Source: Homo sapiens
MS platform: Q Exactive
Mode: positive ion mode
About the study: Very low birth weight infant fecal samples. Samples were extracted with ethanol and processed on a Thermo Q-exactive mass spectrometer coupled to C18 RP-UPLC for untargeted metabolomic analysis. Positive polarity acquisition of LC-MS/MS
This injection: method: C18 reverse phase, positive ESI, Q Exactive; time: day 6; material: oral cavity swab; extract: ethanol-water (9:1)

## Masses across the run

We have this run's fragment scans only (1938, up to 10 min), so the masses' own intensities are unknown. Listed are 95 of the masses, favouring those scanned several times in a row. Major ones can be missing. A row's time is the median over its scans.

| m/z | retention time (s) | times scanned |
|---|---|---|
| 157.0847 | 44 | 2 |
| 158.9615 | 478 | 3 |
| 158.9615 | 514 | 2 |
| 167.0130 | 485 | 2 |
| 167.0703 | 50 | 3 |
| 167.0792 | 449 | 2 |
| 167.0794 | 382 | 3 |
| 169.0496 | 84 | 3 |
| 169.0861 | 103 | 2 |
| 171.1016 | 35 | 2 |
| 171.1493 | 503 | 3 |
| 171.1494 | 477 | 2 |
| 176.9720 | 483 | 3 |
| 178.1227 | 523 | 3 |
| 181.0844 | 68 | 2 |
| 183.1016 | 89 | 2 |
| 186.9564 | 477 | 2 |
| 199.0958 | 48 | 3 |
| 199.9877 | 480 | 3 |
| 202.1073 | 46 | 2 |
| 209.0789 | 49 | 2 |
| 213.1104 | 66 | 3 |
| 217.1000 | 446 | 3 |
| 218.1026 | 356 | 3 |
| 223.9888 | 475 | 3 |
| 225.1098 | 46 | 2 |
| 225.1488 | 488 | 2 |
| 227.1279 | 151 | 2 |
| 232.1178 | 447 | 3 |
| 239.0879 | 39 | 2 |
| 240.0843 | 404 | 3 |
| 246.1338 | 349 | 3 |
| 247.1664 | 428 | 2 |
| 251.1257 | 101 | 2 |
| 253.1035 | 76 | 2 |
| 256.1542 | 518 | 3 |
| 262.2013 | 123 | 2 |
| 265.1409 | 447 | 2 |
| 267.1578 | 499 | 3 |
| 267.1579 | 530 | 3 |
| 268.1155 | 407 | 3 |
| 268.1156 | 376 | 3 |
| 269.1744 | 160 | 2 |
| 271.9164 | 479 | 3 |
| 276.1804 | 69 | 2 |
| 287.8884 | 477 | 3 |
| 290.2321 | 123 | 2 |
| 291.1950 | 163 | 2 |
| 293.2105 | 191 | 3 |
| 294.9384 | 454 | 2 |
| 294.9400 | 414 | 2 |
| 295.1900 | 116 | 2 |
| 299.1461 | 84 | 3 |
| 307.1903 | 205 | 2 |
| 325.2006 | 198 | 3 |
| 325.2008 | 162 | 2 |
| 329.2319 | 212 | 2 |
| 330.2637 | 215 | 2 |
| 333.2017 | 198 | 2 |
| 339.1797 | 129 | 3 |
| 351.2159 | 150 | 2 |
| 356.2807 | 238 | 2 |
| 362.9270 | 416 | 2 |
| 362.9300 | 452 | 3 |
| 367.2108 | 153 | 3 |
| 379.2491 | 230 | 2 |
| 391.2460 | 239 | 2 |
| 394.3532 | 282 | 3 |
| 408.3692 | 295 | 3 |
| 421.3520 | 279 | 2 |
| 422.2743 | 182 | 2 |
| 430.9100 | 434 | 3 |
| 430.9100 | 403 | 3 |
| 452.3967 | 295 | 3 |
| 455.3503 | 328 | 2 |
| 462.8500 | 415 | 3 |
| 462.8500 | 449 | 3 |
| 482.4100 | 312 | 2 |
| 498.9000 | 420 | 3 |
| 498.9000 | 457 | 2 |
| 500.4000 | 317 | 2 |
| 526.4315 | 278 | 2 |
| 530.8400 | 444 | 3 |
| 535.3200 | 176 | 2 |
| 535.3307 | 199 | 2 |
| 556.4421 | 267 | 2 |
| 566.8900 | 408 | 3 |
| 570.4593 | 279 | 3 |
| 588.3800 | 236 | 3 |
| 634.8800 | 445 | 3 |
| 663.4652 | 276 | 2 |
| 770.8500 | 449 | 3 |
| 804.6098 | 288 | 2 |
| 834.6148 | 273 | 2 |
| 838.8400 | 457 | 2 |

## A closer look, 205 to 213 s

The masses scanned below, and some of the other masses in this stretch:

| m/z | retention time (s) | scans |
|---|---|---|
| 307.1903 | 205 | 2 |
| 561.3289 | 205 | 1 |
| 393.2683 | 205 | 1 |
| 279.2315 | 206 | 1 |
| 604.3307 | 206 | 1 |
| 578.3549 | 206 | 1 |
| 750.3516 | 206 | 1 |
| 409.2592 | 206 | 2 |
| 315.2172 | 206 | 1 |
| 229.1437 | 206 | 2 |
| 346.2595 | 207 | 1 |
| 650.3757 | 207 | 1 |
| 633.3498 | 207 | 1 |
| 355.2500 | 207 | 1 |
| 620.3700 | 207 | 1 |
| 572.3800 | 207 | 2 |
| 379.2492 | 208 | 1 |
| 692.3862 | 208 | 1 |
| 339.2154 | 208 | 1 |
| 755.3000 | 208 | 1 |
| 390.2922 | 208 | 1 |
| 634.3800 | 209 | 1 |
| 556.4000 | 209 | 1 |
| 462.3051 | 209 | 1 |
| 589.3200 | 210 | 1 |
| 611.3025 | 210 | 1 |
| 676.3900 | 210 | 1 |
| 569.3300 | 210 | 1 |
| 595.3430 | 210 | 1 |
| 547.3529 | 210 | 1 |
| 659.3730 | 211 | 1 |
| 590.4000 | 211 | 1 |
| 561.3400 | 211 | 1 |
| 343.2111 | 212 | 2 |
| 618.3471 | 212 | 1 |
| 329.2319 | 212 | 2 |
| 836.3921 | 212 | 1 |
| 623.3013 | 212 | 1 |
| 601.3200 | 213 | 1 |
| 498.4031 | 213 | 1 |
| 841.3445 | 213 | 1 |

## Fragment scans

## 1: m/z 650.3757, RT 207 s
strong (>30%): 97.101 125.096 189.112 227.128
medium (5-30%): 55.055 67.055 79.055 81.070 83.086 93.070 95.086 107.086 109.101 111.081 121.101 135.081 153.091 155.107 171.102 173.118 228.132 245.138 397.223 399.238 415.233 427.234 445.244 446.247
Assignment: Assigned ions: 227.128 C12H19O4+, 189.112 C9H17O4+. Tentative composition C31H56NO13+.

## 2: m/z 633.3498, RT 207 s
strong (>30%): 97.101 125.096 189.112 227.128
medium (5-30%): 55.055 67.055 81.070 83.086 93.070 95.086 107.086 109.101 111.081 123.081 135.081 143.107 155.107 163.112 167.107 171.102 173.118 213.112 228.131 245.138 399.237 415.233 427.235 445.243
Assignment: By mass alone: 173.118 C9H17O3+, 109.101 C8H13+, 107.086 C8H11+, 97.101 C7H13+, 83.086 C6H11+. Tentative formulas, best first: C31H53O13+ 0.14.

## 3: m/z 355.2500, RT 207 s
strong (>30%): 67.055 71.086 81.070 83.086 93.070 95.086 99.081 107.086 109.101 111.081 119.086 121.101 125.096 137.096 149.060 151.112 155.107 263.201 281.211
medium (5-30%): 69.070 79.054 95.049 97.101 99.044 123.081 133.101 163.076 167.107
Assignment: Assigned ions: 281.211 C17H29O3+, 263.201 C17H27O2+, 95.086 C7H11+, 93.070 C7H9+. Tentative composition C20H35O5+. Confidence 0.79.

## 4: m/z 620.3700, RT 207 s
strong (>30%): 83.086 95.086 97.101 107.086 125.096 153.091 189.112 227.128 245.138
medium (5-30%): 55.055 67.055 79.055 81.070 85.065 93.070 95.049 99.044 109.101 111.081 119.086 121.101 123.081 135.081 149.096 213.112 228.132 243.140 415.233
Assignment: By mass alone: 107.086 C8H11+, 97.101 C7H13+, 95.086 C7H11+, 83.086 C6H11+, 81.070 C6H9+. Tentative formulas, best first: C34H55NO7P+ 0.34.

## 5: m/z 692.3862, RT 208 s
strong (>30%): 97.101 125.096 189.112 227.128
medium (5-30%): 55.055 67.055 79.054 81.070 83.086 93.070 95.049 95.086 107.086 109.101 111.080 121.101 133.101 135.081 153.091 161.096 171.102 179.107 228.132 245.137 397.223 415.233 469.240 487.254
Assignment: By mass alone: 133.101 C10H13+, 107.086 C8H11+, 97.101 C7H13+, 81.070 C6H9+, 67.055 C5H7+. Tentative formulas, best first: C33H58NO14+ 0.20.

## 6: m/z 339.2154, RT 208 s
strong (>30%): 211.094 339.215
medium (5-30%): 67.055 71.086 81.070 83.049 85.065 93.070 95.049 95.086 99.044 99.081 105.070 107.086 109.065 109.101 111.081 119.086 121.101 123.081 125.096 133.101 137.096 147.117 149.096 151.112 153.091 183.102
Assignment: Likely formula C19H30O5 ([M+H]+, ion C19H31O5+). This scan alone may not settle the call. Confidence 0.75.
Chance of each structure for C19H30O5 [M+H]+:
idebenone, COC1=C(OC)C(=O)C(CCCCCCCCCCO)=C(C)C1=O, p=0.19
something else, p=0.81

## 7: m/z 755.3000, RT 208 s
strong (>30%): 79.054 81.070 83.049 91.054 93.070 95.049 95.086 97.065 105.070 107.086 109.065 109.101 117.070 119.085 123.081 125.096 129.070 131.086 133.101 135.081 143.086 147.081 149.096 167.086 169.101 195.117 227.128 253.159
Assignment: By mass alone: 119.085 C9H11+, 107.086 C8H11+, 105.070 C8H9+, 93.070 C7H9+, 91.054 C7H7+. Often a marker: 91.054 (benzyl or tropylium); isomers are possible. Tentative formulas, best first: C32H51O20+ 0.30.

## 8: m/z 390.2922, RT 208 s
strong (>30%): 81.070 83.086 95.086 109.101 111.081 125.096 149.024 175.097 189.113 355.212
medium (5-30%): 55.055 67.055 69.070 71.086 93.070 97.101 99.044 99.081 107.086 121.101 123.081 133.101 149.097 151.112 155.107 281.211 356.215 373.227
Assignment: By mass alone: 109.101 C8H13+, 95.086 C7H11+, 83.086 C6H11+, 81.070 C6H9+, 67.055 C5H7+.

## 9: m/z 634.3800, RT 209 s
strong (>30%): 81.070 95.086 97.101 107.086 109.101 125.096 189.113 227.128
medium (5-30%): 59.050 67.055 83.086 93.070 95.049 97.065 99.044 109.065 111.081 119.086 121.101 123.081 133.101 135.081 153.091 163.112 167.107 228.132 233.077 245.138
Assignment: Tentative composition C31H56NO12+.

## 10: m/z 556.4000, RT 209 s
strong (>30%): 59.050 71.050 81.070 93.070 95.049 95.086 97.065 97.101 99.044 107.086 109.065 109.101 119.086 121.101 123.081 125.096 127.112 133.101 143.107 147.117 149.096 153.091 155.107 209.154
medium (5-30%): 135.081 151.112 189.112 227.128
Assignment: Tentative formulas, best first: C34H54NO5+ 0.61. Under C34H54NO5+: assigned product ions: 143.107 C8H15O2+, 127.112 C8H15O+, 107.086 C8H11+, 95.086 C7H11+.

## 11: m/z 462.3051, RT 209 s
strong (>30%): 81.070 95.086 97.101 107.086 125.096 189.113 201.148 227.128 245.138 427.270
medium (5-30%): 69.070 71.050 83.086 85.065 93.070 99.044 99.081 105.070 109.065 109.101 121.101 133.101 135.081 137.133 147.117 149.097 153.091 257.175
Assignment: Losses from the precursor: H2O + NH3 to 427.270. Fragment formulas: 427.270 C23H39O7+, 245.138 C12H21O5+, 227.128 C12H19O4+. Likely formula C23H40O8 ([M+NH4]+, ion C23H44NO8+). Confidence 0.76.

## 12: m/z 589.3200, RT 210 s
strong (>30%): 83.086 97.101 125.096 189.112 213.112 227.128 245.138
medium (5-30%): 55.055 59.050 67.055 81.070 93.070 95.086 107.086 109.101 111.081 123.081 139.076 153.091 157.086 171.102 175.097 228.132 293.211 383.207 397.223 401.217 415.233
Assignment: Peaks explained: 245.138 C12H21O5+, 227.128 C12H19O4+, 213.112 C11H17O4+, 189.112 C9H17O4+, 97.101 C7H13+, 83.086 C6H11+. Tentative composition C29H49O12+.

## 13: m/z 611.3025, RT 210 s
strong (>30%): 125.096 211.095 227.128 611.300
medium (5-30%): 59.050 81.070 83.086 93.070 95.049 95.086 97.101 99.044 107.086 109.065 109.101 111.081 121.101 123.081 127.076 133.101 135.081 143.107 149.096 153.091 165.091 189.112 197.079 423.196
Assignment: Tentative composition C29H48NaO12+.

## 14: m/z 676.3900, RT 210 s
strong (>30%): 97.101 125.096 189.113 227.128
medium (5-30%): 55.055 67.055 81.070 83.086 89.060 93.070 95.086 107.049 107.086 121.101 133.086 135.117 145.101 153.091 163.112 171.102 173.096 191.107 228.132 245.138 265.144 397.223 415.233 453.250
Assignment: By mass alone: 107.086 C8H11+, 97.101 C7H13+, 89.060 C4H9O2+, 83.086 C6H11+, 81.070 C6H9+. Often a marker: 89.060 (polyethylene glycol unit); isomers are possible. Tentative formulas, best first: C33H58NO13+ 0.20.

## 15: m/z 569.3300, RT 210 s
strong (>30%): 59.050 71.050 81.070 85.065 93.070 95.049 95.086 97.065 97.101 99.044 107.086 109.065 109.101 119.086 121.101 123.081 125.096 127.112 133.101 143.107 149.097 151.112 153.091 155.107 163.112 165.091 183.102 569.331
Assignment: Likely formula C28H50O10 ([M+Na]+, ion C28H50NaO10+). Another ion of the same compound would help confirm this. Confidence 0.74.

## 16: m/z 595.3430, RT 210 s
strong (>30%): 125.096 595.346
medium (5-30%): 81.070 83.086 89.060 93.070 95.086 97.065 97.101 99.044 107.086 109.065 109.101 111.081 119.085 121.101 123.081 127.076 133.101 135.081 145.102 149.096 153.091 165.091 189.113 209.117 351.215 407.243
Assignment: Tentative composition C32H51O10+. This scan alone may not settle the call. Confidence 0.60.

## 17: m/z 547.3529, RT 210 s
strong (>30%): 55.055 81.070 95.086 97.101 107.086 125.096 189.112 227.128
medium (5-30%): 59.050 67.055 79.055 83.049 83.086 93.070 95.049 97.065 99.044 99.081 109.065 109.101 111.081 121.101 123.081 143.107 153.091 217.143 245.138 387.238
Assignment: By mass alone: 107.086 C8H11+, 97.101 C7H13+, 95.086 C7H11+, 81.070 C6H9+, 55.055 C4H7+.

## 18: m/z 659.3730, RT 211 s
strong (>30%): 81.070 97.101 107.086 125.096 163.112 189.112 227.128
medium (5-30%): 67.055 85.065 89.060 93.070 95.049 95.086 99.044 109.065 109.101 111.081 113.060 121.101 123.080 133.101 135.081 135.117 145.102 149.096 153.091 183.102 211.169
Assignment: Tentative composition C32H55N2O12+. Another ion of the same compound would help confirm this. Confidence 0.55.

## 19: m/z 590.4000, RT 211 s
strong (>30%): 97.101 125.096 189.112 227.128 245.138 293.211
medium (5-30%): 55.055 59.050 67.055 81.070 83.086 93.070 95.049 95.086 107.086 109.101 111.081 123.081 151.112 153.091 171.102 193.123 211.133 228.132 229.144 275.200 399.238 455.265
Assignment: By mass alone: 109.101 C8H13+, 107.086 C8H11+, 97.101 C7H13+, 83.086 C6H11+, 81.070 C6H9+. Tentative formulas, best first: C29H56N3O9+ 0.08.

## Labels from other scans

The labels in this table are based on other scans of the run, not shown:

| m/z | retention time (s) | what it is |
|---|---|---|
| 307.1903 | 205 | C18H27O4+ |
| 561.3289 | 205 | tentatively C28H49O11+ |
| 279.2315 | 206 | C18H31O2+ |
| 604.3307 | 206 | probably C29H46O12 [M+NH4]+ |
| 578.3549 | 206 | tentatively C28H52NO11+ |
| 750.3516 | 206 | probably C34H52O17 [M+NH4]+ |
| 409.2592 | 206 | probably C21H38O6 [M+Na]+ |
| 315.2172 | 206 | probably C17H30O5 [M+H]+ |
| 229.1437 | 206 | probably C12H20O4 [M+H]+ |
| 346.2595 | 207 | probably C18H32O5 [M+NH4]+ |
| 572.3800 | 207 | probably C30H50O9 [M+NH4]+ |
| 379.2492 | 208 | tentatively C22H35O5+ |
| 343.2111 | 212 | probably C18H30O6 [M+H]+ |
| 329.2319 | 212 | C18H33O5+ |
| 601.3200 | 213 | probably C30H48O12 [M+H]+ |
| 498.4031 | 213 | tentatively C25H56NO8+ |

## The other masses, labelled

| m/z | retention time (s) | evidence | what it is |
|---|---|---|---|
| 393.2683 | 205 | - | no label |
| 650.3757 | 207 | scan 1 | tentatively C31H56NO13+ |
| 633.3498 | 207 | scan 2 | no label |
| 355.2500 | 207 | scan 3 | tentatively C20H35O5+ |
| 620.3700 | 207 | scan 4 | no label |
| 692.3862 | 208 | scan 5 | no label |
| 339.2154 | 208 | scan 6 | probably C19H30O5 [M+H]+ |
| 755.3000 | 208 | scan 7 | no label |
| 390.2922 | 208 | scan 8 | no label |
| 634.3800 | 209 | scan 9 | tentatively C31H56NO12+ |
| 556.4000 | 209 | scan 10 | no label |
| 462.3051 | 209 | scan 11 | probably C23H40O8 [M+NH4]+ |
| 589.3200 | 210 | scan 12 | tentatively C29H49O12+ |
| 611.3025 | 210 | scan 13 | tentatively C29H48NaO12+ |
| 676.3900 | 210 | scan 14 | no label |
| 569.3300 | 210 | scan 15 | probably C28H50O10 [M+Na]+ |
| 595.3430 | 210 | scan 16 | tentatively C32H51O10+ |
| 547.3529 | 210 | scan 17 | no label |
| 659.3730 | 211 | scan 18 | tentatively C32H55N2O12+ |
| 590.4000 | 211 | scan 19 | no label |
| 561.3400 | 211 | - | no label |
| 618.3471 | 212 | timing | probably [M+NH4]+ of the molecule that gives 601.3200 (C30H48O12) |
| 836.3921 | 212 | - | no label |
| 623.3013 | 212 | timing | probably [M+Na]+ of the molecule that gives 601.3200 (C30H48O12) |
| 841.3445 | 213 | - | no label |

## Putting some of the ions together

- At 213 s, 3 masses probably come from one molecule, C30H48O12: 601.3200 [M+H]+, 623.3013 [M+Na]+ and 618.3471 [M+NH4]+.